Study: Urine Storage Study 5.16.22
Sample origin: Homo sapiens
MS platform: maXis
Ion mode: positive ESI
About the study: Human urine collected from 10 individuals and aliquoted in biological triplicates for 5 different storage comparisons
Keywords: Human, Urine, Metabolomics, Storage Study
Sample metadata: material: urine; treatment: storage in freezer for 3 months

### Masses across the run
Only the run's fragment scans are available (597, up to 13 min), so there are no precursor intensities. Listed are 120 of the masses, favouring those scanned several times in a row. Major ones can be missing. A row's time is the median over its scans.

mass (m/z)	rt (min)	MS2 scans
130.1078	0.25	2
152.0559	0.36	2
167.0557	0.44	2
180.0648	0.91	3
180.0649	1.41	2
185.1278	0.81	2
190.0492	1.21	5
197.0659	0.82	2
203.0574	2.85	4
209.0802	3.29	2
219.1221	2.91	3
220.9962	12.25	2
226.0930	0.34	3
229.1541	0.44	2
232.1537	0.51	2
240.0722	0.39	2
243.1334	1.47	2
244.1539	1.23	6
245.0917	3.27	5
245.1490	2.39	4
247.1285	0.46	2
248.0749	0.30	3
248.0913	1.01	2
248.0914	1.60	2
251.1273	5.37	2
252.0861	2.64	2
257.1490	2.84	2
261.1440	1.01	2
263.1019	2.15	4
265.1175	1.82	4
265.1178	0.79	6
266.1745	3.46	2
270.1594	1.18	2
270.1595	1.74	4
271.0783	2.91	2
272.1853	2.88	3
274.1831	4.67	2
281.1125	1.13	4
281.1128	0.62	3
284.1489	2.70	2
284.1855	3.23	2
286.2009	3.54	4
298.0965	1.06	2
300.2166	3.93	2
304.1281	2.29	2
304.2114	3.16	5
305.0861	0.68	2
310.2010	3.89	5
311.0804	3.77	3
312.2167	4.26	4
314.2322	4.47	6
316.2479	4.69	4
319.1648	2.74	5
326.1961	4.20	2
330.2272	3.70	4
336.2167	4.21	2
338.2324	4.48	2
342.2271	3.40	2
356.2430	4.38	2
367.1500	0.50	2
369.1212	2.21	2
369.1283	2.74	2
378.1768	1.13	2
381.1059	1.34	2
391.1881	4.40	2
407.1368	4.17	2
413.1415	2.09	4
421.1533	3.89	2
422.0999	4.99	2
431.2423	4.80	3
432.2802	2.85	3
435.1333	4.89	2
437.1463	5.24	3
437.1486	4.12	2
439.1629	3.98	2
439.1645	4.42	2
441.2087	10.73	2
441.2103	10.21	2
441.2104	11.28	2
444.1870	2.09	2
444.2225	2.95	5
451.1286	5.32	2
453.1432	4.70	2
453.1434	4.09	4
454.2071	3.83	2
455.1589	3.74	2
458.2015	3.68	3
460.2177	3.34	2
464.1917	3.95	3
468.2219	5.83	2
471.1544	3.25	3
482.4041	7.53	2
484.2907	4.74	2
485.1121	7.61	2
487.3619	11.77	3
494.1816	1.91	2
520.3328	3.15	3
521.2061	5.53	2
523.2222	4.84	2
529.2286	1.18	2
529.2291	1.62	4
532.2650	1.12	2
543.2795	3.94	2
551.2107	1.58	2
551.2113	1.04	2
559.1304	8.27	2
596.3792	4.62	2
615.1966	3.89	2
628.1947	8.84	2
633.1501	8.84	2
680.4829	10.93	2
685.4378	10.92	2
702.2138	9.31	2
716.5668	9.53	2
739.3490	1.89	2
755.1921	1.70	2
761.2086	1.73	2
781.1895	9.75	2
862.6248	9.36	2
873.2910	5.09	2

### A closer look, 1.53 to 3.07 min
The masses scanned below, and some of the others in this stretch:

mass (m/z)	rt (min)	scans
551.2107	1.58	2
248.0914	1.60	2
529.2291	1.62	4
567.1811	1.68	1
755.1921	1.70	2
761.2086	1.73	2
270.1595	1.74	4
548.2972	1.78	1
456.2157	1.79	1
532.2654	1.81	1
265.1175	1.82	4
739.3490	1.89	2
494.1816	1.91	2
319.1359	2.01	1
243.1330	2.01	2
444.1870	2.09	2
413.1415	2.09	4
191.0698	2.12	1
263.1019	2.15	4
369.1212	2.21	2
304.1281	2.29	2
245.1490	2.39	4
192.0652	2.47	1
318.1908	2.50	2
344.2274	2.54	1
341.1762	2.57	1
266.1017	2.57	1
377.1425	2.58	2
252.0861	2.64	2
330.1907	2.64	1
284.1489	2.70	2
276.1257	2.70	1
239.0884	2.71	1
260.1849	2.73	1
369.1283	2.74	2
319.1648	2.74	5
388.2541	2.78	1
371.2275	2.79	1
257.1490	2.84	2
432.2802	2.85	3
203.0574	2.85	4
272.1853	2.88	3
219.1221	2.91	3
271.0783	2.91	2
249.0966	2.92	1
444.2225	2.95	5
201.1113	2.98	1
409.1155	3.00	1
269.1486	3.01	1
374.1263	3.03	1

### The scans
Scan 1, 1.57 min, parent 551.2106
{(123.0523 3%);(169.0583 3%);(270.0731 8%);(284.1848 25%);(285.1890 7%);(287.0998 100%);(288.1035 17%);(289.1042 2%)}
Composition C26H32N4NaO8+; not identified further. Confidence 0.99. Class: Carboxylic acids and derivatives.
Annotated peaks:
284.1848 = C15H26NO4+

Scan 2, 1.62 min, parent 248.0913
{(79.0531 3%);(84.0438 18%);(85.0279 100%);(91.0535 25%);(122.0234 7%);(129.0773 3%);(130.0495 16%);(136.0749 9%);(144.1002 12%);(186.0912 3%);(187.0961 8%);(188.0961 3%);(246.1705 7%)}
Ion C13H14NO4+, likely [M+H]+ of C13H13NO4; structure open. Confidence 0.74.
Annotated peaks:
84.0438 = C4H6NO+
85.0279 = C4H5O2+
91.0535 = C7H7+
122.0234 = C6H4NO2+
130.0495 = C5H8NO3+
136.0749 = C8H10NO+

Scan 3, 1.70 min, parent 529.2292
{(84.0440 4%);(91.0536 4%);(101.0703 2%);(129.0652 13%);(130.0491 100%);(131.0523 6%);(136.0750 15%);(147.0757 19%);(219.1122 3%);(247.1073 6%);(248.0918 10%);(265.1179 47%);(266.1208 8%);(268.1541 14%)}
Composition C26H33N4O8+; not identified further. Confidence 1.00. Class: Carboxylic acids and derivatives.
Annotated peaks:
84.0440 = C4H6NO+
129.0652 = C5H9N2O2+
130.0491 = C5H8NO3+
136.0750 = C8H10NO+
147.0757 = C5H11N2O3+
247.1073 = C13H15N2O3+
248.0918 = C16H12N2O+•
265.1179 = C13H17N2O4+
268.1541 = C14H22NO4+

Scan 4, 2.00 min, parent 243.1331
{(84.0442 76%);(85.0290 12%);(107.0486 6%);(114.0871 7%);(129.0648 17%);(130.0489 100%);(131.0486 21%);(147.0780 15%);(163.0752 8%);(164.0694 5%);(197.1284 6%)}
Ion C11H19N2O4+, likely [M+H]+ of C11H18N2O4; structure open. Confidence 0.97. Class: Carboxylic acids and derivatives.
Annotated peaks:
84.0442 = C4H6NO+
107.0486 = C7H7O+
129.0648 = C5H9N2O2+
130.0489 = C5H8NO3+
131.0486 = C9H7O+
163.0752 = C10H11O2+
164.0694 = C9H10NO2+
197.1284 = C10H17N2O2+ loss of CH2O2
Ranked candidates for C11H18N2O4 [M+H]+:
5-amino-2-(hex-2-enoylamino)-5-oxopentanoic acid, CCCC=CC(=O)NC(CCC(N)=O)C(=O)O (in silico): 19%
other: 81%

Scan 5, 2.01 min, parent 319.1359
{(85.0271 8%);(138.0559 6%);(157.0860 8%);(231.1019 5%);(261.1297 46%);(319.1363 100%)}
Composition C12H24NaO8+; not identified further. Confidence 0.93.
Annotated peaks:
85.0271 = C4H5O2+
261.1297 = C10H22NaO6+ loss of C2H2O2
319.1363 = precursor

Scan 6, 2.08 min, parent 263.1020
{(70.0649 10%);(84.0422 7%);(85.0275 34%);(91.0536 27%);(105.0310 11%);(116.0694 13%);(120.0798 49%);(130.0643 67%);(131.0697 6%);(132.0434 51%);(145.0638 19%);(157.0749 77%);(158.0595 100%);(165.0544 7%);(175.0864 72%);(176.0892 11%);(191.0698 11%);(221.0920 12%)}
Ion C13H15N2O4+, likely [M+H]+ of C13H14N2O4; structure open. Confidence 0.95.
Annotated peaks:
70.0649 = C4H8N+
85.0275 = C4H5O2+
91.0536 = C7H7+
116.0694 = C5H10NO2+
120.0798 = C8H10N+
130.0643 = C9H8N+
132.0434 = C8H6NO+
145.0638 = C10H9O+
157.0749 = C10H9N2+
158.0595 = C10H8NO+
165.0544 = C9H9O3+ loss of C4H6N2O
175.0864 = C10H11N2O+ loss of C3H4O3
191.0698 = C11H11O3+ loss of C2H4N2O
221.0920 = C11H13N2O3+ loss of C2H2O

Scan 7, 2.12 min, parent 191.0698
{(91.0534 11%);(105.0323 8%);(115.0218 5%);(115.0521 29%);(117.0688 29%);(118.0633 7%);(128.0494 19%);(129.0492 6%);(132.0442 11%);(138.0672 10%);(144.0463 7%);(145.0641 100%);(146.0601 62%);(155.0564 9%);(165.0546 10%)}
Composition C11H11O3+; not identified further. Confidence 0.95.
Annotated peaks:
91.0534 = C7H7+
105.0323 = C7H5O+ loss of C4H6O2
117.0688 = C9H9+ loss of C2H2O3
145.0641 = C10H9O+ loss of CH2O2
165.0546 = C9H9O3+ loss of C2H2

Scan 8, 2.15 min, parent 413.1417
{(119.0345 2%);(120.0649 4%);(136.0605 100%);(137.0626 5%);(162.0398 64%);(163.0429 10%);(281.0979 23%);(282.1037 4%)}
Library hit: N6-Threonylcarbamoyladenosine; C15H20N6O8; [M+H]+; CC(O)C(NC(=O)Nc1ncnc2c1ncn2C1OC(CO)C(O)C1O)C(=O)O. Class: Nucleosides, nucleotides, and analogues / Purine nucleosides.
Annotated peaks:
119.0345 = C5H3N4+
120.0649 = C4H10NO3+ (piece *NC(C(=O)O)C(C)O)
162.0398 = C6H4N5O+
281.0979 = C10H13N6O4+ (piece *n1cnc2c(NC(=O)NC(C(=O)O)C(C)O)ncnc21)

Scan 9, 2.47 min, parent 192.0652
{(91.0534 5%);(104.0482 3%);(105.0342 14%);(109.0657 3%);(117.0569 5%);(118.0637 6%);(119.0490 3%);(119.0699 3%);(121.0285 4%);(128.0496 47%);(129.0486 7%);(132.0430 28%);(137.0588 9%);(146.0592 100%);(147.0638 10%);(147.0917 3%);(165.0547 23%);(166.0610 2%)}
Level 3: C10H9NO3 | [M+H]+ | (2-oxo-2,3-dihydro-1H-indol-3-yl)acetic acid or isomer | O=C(O)CC1C(O)=Nc2ccccc21 Alternative with the same formula: 2-oxo-1,2,3,4-tetrahydroquinoline-4-carboxylic acid (O=C1CC(C(=O)O)c2ccccc2N1). (Indoles and derivatives).
Annotated peaks:
91.0534 = C7H7+
104.0482 = C7H6N+ loss of C3H4O3
118.0637 = C8H8N+ loss of C2H2O3
119.0490 = C8H7O+ loss of C2H3NO2
128.0496 = C9H6N+ loss of CH2O2 + H2O
132.0430 = C8H6NO+ loss of C2H4O2
146.0592 = C9H8NO+ loss of CH2O2

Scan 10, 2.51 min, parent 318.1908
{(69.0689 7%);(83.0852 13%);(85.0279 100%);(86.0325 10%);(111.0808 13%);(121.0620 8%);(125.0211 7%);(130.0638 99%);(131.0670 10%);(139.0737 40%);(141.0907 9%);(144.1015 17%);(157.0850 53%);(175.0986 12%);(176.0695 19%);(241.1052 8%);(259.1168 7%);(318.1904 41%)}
Fragments are those of a acylcarnitine. Mass fits CAR 8:1;O2, C15H27NO6, as [M+H]+. The places of the oxygens and of any double bond are not determined.
Annotated peaks:
69.0689 = C5H9+
83.0852 = C6H11+
85.0279 = C4H5O2+
130.0638 = C9H8N+
139.0737 = C8H11O2+
141.0907 = C8H13O2+
144.1015 = C7H14NO2+
157.0850 = C8H13O3+
241.1052 = C12H17O5+
259.1168 = C12H19O6+ loss of C3H9N
318.1904 = precursor

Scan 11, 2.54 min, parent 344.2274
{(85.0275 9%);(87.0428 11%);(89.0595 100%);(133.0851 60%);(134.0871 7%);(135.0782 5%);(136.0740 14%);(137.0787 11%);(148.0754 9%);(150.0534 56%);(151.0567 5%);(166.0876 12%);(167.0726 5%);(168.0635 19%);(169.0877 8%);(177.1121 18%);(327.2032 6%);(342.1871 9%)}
Composition C14H34NO8+; not identified further. Confidence 1.00. Class: Organooxygen compounds.
Annotated peaks:
85.0275 = C4H5O2+
87.0428 = C4H7O2+
89.0595 = C4H9O2+
133.0851 = C6H13O3+
150.0534 = C8H8NO2+
168.0635 = C8H10NO3+

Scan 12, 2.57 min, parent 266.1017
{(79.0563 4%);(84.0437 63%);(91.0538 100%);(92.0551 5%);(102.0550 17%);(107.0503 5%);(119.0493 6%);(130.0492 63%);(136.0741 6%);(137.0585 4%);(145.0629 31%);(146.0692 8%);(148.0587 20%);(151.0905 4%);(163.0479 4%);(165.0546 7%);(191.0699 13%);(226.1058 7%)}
Level 3: related to the [M+H]+ ion of a known compound, O=C(O)CCC(NC(=O)CCc1ccccc1)C(=O)O, with -CH2 (-14.0157 Da). (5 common, 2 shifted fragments) Ion C13H16NO5+, neutral C13H15NO5. Most simply one CH2 fewer (demethylated form or lower homolog), position undetermined. The link is tentative.
Annotated peaks:
84.0437 = C4H6NO+
91.0538 = C7H7+
102.0550 = C4H8NO2+
119.0493 = C8H7O+
130.0492 = C5H8NO3+
148.0587 = C5H10NO4+

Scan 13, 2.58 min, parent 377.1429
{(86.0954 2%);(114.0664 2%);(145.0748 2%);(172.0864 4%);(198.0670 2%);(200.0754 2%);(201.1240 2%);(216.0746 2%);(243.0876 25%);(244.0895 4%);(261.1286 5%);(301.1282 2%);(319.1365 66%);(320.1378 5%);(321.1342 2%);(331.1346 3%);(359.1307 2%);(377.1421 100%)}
Tentatively Riboflavin, Cc1cc2nc3c(=O)[nH]c(=O)nc-3n(CC(O)C(O)C(O)CO)c2cc1C or a related isomer (C17H20N4O6, [M+H]+). A better scan would help confirm this. Confidence 0.64.
Annotated peaks:
172.0864 = C10H10N3+
319.1365 = C15H19N4O4+ loss of C2H2O2
377.1421 = precursor
Ranked candidates for C17H20N4O6 [M+H]+:
Riboflavin, Cc1cc2nc3c(=O)[nH]c(=O)nc-3n(CC(O)C(O)C(O)CO)c2cc1C: 47%
Cc1cc2nc(-c3nnco3)c(=O)n(CC(O)C(O)C(O)CO)c2cc1C: 3%
Cc1cc2nc3[nH]c(=O)n(CC(O)C(O)C(O)CO)c(=O)c3nc2cc1C: 3%
Cc1cccc2c1nc1c(=O)n(C)c(=O)nc-1n2CC(O)C(O)C(O)CO: 3%
other: 44%

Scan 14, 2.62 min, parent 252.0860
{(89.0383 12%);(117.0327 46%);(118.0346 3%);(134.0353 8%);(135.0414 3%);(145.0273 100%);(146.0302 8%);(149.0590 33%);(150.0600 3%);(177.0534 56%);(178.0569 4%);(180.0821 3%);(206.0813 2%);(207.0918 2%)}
Composition C12H14NO5+; not identified further. Confidence 0.99.
Annotated peaks:
89.0383 = C7H5+
117.0327 = C8H5O+
145.0273 = C9H5O2+
149.0590 = C9H9O2+
177.0534 = C10H9O3+ loss of C2H5NO2

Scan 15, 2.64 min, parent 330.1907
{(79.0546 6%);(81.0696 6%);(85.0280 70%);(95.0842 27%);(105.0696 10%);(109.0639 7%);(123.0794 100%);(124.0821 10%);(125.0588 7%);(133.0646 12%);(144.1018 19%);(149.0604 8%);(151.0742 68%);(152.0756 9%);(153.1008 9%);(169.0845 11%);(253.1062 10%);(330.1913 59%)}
Lipid: CAR 9:2;O2 (C16H27NO6, [M+H]+). The places of the oxygens and of any double bond are not determined.
Annotated peaks:
79.0546 = C6H7+
81.0696 = C6H9+
85.0280 = C4H5O2+
95.0842 = C7H11+
105.0696 = C8H9+
109.0639 = C7H9O+
123.0794 = C8H11O+
125.0588 = C7H9O2+
133.0646 = C9H9O+
144.1018 = C7H14NO2+
151.0742 = C9H11O2+
169.0845 = C9H13O3+
253.1062 = C13H17O5+
330.1913 = precursor

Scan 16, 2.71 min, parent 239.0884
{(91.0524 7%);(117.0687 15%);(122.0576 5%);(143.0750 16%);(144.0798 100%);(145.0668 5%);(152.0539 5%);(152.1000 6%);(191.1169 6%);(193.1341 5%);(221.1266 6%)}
Fragments with one fitting formula: 144.0798 C10H10N+, 117.0687 C9H9+. Formula: undetermined. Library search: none.

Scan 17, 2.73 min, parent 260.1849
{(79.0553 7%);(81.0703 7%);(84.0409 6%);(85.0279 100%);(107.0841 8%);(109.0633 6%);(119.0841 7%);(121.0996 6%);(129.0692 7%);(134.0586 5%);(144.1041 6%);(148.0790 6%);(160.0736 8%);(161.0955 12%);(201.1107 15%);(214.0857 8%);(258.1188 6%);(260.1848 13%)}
Composition C13H26NO4+; not identified further. Confidence 0.96.
Annotated peaks:
81.0703 = C6H9+
85.0279 = C4H5O2+
107.0841 = C8H11+
109.0633 = C7H9O+
119.0841 = C9H11+
121.0996 = C9H13+
129.0692 = C10H9+
134.0586 = C8H8NO+
161.0955 = C11H13O+
201.1107 = C10H17O4+ loss of C3H9N
260.1848 = precursor

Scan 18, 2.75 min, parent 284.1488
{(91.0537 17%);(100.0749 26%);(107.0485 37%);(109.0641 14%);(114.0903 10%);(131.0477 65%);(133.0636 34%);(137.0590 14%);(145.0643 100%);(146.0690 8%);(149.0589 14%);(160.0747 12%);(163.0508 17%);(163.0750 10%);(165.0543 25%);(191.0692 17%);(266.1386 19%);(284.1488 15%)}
Ion C14H22NO5+, likely [M+H]+ of C14H21NO5; structure open. Confidence 0.76.
Annotated peaks:
91.0537 = C7H7+
100.0749 = C5H10NO+
107.0485 = C7H7O+
109.0641 = C7H9O+
114.0903 = C6H12NO+
131.0477 = C9H7O+
133.0636 = C9H9O+
137.0590 = C8H9O2+
145.0643 = C10H9O+
149.0589 = C9H9O2+
163.0750 = C10H11O2+
165.0543 = C9H9O3+
191.0692 = C11H11O3+
266.1386 = C14H20NO4+ loss of H2O
284.1488 = precursor
Ranked candidates for C14H21NO5 [M+H]+:
CC(C)N(O)CC(O)COc1ccc(CC(=O)O)cc1 (in silico): 14%
other: 86%

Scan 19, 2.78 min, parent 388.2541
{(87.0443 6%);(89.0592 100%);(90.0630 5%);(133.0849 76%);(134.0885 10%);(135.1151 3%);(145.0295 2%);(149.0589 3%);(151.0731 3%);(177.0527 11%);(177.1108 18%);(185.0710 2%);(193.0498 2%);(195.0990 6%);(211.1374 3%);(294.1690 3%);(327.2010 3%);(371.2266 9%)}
[M+NH4]+ of C16H34O9, probably Octaethylene glycol, OCCOCCOCCOCCOCCOCCOCCOCCO. Confidence 0.87. Class: Organooxygen compounds.
Annotated peaks:
87.0443 = C4H7O2+
89.0592 = C4H9O2+ (piece *CCOCCO)
133.0849 = C6H13O3+ (piece *CCOCCOCCO)
177.0527 = C10H9O3+
177.1108 = C8H17O4+ (piece *CCOCCOCCOCCO)
371.2266 = C16H35O9+ loss of NH3
Ranked candidates for C16H34O9 [M+NH4]+:
Octaethylene glycol, OCCOCCOCCOCCOCCOCCOCCOCCO: 87%
other: 13%

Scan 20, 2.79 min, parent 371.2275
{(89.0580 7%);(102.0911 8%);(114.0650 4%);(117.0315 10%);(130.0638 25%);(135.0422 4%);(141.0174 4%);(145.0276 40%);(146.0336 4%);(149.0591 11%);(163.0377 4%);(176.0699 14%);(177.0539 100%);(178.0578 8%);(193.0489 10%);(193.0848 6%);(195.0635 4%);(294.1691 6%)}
Elutes with scan 19, and together they fit one molecule, C16H34O9, as [M+NH4]+ there and [M+H]+ here. [M+H]+ of C16H34O9; best candidate, uncertain: Octaethylene glycol, OCCOCCOCCOCCOCCOCCOCCOCCO. Another ion of the same compound would help confirm this. Confidence 0.53.
Annotated peaks:
141.0174 = C6H5O4+
145.0276 = C9H5O2+
149.0591 = C9H9O2+
177.0539 = C10H9O3+
193.0848 = C11H13O3+
195.0635 = C10H11O4+

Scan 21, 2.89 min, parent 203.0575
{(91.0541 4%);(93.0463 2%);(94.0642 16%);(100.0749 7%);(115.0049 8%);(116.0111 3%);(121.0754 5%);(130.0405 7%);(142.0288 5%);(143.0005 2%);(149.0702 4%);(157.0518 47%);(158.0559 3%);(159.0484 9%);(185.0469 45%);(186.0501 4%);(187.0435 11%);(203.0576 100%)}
Ion C8H12ClN2O2+, likely [M+H]+ of C8H11ClN2O2; structure open. Confidence 0.96. Class: Azoles.
Annotated peaks:
91.0541 = C7H7+
93.0463 = C4H10Cl+
94.0642 = C6H8N+
100.0749 = C5H10NO+
115.0049 = C4H4ClN2+ loss of C4H8O2
121.0754 = C7H9N2+ loss of CH3ClO2
130.0405 = C6H9ClN+ loss of C2H3NO2
142.0288 = C6H7ClN2+•
143.0005 = C5H4ClN2O+ loss of C3H8O
149.0702 = C8H9N2O+
157.0518 = C7H10ClN2+ loss of CH2O2
185.0469 = C8H10ClN2O+ loss of H2O
203.0576 = precursor
Ranked candidates for C8H11ClN2O2 [M+H]+:
2-butyl-5-chloro-1H-imidazole-4-carboxylic acid, CCCCc1nc(C(=O)O)c(Cl)[nH]1: 41%
other: 59%

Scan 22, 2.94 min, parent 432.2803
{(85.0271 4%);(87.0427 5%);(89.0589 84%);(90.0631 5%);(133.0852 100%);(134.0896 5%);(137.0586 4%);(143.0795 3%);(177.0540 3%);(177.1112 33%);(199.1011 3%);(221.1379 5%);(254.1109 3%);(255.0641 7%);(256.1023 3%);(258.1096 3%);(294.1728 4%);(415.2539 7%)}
[M+NH4]+ of C18H38O10, probably Nonaethylene glycol, OCCOCCOCCOCCOCCOCCOCCOCCOCCO. Confidence 0.85. Class: Organooxygen compounds.
Annotated peaks:
87.0427 = C4H7O2+
89.0589 = C4H9O2+ (piece *CCOCCO)
133.0852 = C6H13O3+ (piece *CCOCCOCCO)
137.0586 = C8H9O2+
177.1112 = C8H17O4+ (piece *CCOCCOCCOCCO)
221.1379 = C10H21O5+ (piece *CCOCCOCCOCCOCCO)
Ranked candidates for C18H38O10 [M+NH4]+:
Nonaethylene glycol, OCCOCCOCCOCCOCCOCCOCCOCCOCCO: 85%
other: 15%

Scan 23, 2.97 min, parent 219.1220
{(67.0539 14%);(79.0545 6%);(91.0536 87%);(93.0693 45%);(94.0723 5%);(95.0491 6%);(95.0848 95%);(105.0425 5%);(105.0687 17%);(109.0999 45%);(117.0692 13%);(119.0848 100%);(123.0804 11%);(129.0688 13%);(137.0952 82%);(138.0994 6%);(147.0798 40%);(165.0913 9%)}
Ion C10H19O5+, likely [M+H]+ of C10H18O5; structure open. Confidence 0.99.
Annotated peaks:
67.0539 = C5H7+
79.0545 = C6H7+
91.0536 = C7H7+
93.0693 = C7H9+
95.0491 = C6H7O+
95.0848 = C7H11+
105.0687 = C8H9+
109.0999 = C8H13+
117.0692 = C9H9+
119.0848 = C9H11+
123.0804 = C8H11O+
129.0688 = C10H9+
137.0952 = C9H13O+
147.0798 = C10H11O+
Ranked candidates for C10H18O5 [M+H]+:
5-Hydroxysebacate, O=C(O)CCCCC(O)CCCC(=O)O: 7%
Hydroxysebacic acid, O=C(O)CCCCCCC(O)CC(=O)O: 4%
other: 89%

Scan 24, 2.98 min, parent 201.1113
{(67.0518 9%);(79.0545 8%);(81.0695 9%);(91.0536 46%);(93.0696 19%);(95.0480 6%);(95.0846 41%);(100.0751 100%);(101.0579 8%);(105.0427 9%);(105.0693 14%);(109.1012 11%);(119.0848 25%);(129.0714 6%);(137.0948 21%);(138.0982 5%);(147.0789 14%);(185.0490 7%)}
Comes out with scan 23, and the two masses fit one molecule, C10H18O5, as [M+H]+ there and [M+H-H2O]+ here. The ion is then C10H17O4+.
Annotated peaks:
79.0545 = C6H7+
81.0695 = C6H9+
91.0536 = C7H7+
93.0696 = C7H9+
95.0480 = C6H7O+
95.0846 = C7H11+
105.0693 = C8H9+
109.1012 = C8H13+ loss of C2H4O4
119.0848 = C9H11+
137.0948 = C9H13O+ loss of CH2O2 + H2O
147.0789 = C10H11O+ loss of 3 H2O

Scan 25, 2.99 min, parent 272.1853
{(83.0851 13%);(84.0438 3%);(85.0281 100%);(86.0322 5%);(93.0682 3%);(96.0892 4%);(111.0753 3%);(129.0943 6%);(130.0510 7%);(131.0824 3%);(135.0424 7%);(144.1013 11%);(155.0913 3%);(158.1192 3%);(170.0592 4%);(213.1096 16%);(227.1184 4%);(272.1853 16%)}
acylcarnitine; CAR 7:1; C14H25NO4; [M+H]+. Double-bond position and branching are not determined.
Annotated peaks:
83.0851 = C6H11+
85.0281 = C4H5O2+
135.0424 = C8H7O2+
144.1013 = C7H14NO2+
213.1096 = C11H17O4+ loss of C3H9N
272.1853 = precursor

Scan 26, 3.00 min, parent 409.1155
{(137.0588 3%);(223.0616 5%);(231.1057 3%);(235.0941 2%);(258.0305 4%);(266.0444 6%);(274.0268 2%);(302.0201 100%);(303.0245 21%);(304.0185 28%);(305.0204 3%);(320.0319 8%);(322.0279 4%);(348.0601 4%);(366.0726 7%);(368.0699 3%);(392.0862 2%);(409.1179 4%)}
Ion formula probably C19H22ClN2O6+. Some main peaks are unassigned, so the spectrum may be mixed.

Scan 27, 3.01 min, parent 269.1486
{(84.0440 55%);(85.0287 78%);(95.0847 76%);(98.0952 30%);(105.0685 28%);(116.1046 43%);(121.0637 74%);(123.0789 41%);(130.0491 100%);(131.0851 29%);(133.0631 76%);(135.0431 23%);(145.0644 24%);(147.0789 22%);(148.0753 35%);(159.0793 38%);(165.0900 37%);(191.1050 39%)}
Ion formula probably C13H21N2O4+. A better scan would help confirm this. Confidence 0.81.
Annotated peaks:
84.0440 = C4H6NO+
85.0287 = C4H5O2+
95.0847 = C7H11+
98.0952 = C6H12N+
105.0685 = C8H9+
121.0637 = C8H9O+
123.0789 = C8H11O+
130.0491 = C5H8NO3+
131.0851 = C10H11+
133.0631 = C9H9O+
135.0431 = C8H7O2+
145.0644 = C10H9O+
147.0789 = C10H11O+
148.0753 = C9H10NO+
159.0793 = C11H11O+
165.0900 = C10H13O2+
191.1050 = C12H15O2+ loss of CH6N2O2

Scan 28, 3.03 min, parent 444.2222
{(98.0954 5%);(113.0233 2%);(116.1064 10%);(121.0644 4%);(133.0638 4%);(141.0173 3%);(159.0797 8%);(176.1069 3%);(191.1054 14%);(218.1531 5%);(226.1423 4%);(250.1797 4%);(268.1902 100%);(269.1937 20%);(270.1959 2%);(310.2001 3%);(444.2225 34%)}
Ion C21H34NO9+, likely [M+H]+ of C21H33NO9; structure open. Confidence 0.99.
Annotated peaks:
98.0954 = C6H12N+
116.1064 = C6H14NO+
133.0638 = C9H9O+
159.0797 = C11H11O+
191.1054 = C12H15O2+
218.1531 = C14H20NO+
226.1423 = C12H20NO3+
250.1797 = C15H24NO2+
268.1902 = C15H26NO3+
444.2225 = precursor
Ranked candidates for C21H33NO9 [M+H]+:
COCCc1ccc(OCC(CNC(C)C)OC2OC(C(=O)O)C(O)C(O)C2O)cc1 (in silico): 22%
other: 78%

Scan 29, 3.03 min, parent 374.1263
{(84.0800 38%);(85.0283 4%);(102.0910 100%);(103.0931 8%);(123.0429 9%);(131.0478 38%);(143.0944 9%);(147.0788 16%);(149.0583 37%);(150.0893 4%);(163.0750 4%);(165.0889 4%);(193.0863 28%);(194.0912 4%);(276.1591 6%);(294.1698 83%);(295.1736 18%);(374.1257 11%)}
Ion C16H24NO7S+, likely [M+H]+ of C16H23NO7S; structure open. Confidence 0.91.
Annotated peaks:
84.0800 = C5H10N+
102.0910 = C5H12NO+
123.0429 = C7H7O2+
131.0478 = C9H7O+
147.0788 = C10H11O+
149.0583 = C9H9O2+
193.0863 = C14H11N+•
276.1591 = C16H22NO3+ loss of H2O4S
294.1698 = C16H24NO4+ loss of SO3
374.1257 = precursor
Ranked candidates for C16H23NO7S [M+H]+:
O=C(CCCCc1ccc(O)c(OS(=O)(=O)O)c1)N1CCC(O)CC1: 46%
O=C(CCCCc1ccc(O)c(OS(=O)(=O)O)c1)N1CCCC(O)C1 (in silico): 3%
other: 51%

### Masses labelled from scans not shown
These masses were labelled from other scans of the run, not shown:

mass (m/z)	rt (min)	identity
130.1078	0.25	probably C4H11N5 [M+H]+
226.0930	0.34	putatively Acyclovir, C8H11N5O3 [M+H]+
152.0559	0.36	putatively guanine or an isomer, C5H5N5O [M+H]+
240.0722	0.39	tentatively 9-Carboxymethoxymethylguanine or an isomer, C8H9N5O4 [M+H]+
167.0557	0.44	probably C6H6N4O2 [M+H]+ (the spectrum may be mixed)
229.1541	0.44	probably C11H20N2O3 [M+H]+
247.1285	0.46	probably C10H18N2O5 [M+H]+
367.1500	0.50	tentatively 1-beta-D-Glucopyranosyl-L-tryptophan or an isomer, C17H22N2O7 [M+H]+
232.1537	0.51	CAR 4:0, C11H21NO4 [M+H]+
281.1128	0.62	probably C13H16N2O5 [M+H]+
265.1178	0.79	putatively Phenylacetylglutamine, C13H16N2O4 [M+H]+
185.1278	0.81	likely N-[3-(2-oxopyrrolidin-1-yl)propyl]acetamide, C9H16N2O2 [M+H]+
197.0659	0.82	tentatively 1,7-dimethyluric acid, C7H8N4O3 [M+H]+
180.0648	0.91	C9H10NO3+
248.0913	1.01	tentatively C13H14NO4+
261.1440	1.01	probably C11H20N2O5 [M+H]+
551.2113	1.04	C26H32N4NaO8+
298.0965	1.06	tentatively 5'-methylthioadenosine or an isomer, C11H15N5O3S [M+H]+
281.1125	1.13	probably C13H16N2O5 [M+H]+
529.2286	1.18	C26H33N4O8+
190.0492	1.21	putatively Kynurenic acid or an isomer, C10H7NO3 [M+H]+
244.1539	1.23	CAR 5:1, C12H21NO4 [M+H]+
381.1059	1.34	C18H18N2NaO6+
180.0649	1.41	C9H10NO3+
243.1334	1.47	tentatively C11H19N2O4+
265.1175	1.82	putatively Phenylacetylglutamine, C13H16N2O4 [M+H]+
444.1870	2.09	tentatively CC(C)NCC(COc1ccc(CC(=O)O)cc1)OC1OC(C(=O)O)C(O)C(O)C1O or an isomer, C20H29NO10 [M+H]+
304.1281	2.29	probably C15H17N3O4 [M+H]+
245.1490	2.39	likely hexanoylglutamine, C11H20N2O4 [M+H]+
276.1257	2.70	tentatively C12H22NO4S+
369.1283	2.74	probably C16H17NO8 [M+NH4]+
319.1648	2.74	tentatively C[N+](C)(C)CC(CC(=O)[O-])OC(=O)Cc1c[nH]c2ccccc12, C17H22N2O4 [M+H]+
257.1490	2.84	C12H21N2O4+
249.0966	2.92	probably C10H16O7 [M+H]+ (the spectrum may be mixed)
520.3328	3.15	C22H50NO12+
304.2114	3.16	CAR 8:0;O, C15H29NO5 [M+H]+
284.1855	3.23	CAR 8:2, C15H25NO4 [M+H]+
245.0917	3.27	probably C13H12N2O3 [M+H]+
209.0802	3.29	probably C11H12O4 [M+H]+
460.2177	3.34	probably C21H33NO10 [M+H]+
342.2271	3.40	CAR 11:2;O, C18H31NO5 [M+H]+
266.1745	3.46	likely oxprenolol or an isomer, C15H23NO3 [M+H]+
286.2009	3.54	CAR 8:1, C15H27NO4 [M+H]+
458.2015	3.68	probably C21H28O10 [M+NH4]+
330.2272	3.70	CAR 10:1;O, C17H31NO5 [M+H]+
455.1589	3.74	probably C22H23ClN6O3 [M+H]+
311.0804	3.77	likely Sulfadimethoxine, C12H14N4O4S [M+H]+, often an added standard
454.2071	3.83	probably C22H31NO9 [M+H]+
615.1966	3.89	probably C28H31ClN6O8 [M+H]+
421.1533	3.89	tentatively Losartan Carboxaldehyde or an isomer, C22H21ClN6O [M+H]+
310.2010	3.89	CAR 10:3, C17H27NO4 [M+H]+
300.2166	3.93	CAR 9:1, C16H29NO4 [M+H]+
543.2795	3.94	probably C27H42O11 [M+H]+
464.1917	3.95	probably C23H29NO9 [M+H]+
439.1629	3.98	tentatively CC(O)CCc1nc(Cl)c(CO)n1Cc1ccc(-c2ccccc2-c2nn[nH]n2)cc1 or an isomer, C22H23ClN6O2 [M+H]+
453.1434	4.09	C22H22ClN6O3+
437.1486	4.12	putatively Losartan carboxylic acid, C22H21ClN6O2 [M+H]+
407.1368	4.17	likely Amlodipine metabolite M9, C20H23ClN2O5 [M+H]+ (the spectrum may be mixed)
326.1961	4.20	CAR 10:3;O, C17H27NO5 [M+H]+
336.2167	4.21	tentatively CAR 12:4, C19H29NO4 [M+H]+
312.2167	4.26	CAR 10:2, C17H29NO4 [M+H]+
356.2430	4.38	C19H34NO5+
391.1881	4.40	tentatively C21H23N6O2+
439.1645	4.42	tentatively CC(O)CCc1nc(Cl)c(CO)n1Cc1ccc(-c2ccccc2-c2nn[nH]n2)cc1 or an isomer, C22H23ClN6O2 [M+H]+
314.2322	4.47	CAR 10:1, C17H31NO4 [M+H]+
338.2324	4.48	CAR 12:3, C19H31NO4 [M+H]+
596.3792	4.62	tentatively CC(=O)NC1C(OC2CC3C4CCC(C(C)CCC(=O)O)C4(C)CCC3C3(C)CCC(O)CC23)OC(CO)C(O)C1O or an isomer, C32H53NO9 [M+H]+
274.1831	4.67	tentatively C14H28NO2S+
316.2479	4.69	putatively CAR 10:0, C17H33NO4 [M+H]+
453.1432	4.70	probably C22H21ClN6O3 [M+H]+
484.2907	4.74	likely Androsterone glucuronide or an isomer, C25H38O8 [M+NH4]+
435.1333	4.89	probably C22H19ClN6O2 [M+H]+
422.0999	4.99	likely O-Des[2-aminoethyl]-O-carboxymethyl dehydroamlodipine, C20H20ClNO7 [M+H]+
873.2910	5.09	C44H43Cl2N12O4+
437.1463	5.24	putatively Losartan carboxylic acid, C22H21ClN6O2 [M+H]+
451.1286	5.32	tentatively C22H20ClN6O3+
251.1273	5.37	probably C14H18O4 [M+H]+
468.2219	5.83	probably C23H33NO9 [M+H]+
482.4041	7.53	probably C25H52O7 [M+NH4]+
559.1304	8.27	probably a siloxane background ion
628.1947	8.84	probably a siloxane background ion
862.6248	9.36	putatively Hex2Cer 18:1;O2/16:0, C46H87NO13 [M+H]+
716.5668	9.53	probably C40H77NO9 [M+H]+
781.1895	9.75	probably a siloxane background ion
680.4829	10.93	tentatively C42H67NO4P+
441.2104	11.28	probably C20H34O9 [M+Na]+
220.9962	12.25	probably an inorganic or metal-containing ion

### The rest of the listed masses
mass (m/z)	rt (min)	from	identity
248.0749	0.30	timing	probably [M+Na]+ of the molecule that gives 226.0930 (putatively Acyclovir)
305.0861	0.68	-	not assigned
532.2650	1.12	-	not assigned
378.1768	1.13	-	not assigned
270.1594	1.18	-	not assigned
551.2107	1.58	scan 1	C26H32N4NaO8+
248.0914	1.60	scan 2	probably C13H13NO4 [M+H]+
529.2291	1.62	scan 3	C26H33N4O8+
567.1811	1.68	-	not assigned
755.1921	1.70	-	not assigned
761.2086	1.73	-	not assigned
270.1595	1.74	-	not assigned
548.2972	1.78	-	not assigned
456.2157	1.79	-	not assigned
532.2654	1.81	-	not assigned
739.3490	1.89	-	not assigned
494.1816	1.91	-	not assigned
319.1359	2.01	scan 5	C12H24NaO8+
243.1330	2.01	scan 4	probably C11H18N2O4 [M+H]+
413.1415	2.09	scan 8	putatively N6-Threonylcarbamoyladenosine, C15H20N6O8 [M+H]+
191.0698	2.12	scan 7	C11H11O3+
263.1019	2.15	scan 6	probably C13H14N2O4 [M+H]+
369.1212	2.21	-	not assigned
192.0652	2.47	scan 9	tentatively (2-oxo-2,3-dihydro-1H-indol-3-yl)acetic acid or an isomer, C10H9NO3 [M+H]+
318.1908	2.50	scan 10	CAR 8:1;O2, C15H27NO6 [M+H]+
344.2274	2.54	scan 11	C14H34NO8+
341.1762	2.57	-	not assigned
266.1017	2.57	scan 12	probably C13H15NO5 [M+H]+
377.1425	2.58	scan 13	tentatively Riboflavin or an isomer, C17H20N4O6 [M+H]+
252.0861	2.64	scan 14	C12H14NO5+
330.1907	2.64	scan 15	CAR 9:2;O2, C16H27NO6 [M+H]+
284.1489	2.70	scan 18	probably C14H21NO5 [M+H]+
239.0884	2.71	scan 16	not assigned
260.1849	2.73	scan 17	C13H26NO4+
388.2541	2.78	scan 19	likely Octaethylene glycol, C16H34O9 [M+NH4]+, usually a lab contaminant
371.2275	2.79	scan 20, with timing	probably [M+H]+ of the molecule that gives 388.2541 (likely Octaethylene glycol), usually a lab contaminant
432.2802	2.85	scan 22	likely Nonaethylene glycol, C18H38O10 [M+NH4]+, usually a lab contaminant
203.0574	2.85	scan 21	probably C8H11ClN2O2 [M+H]+
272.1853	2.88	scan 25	CAR 7:1, C14H25NO4 [M+H]+
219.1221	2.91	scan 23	probably C10H18O5 [M+H]+
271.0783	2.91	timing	probably [M+Na]+ of the molecule that gives 249.0966 (C10H16O7)
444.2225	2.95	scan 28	probably C21H33NO9 [M+H]+
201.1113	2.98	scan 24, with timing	probably [M+H-H2O]+ of the molecule that gives 219.1221 (C10H18O5)
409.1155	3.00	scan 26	tentatively C19H22ClN2O6+ (the spectrum may be mixed)
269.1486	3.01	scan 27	tentatively C13H21N2O4+
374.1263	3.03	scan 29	probably C16H23NO7S [M+H]+
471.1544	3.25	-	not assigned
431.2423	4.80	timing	probably [M+H-2H2O]+ of the molecule that gives 484.2907 (likely Androsterone glucuronide or an isomer)
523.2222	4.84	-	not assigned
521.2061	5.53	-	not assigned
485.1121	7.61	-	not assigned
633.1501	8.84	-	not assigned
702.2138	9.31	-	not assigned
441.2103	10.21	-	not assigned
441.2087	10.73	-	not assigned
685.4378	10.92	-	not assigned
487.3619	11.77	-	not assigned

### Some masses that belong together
- At 0.34 min, 2 masses probably come from one molecule, putatively Acyclovir (C8H11N5O3): 226.0930 [M+H]+ and 248.0749 [M+Na]+.
- At 2.78 min, 2 masses probably come from one molecule, likely Octaethylene glycol (C16H34O9), usually a lab contaminant: 388.2541 [M+NH4]+ and 371.2275 [M+H]+.
- At 2.91 min, 2 masses probably come from one molecule, C10H18O5: 219.1221 [M+H]+ and 201.1113 [M+H-H2O]+.
- At 2.92 min, 2 masses probably come from one molecule, C10H16O7: 249.0966 [M+H]+ and 271.0783 [M+Na]+.
- At 4.74 min, 2 masses probably come from one molecule, likely Androsterone glucuronide or an isomer (C25H38O8): 484.2907 [M+NH4]+ and 431.2423 [M+H-2H2O]+.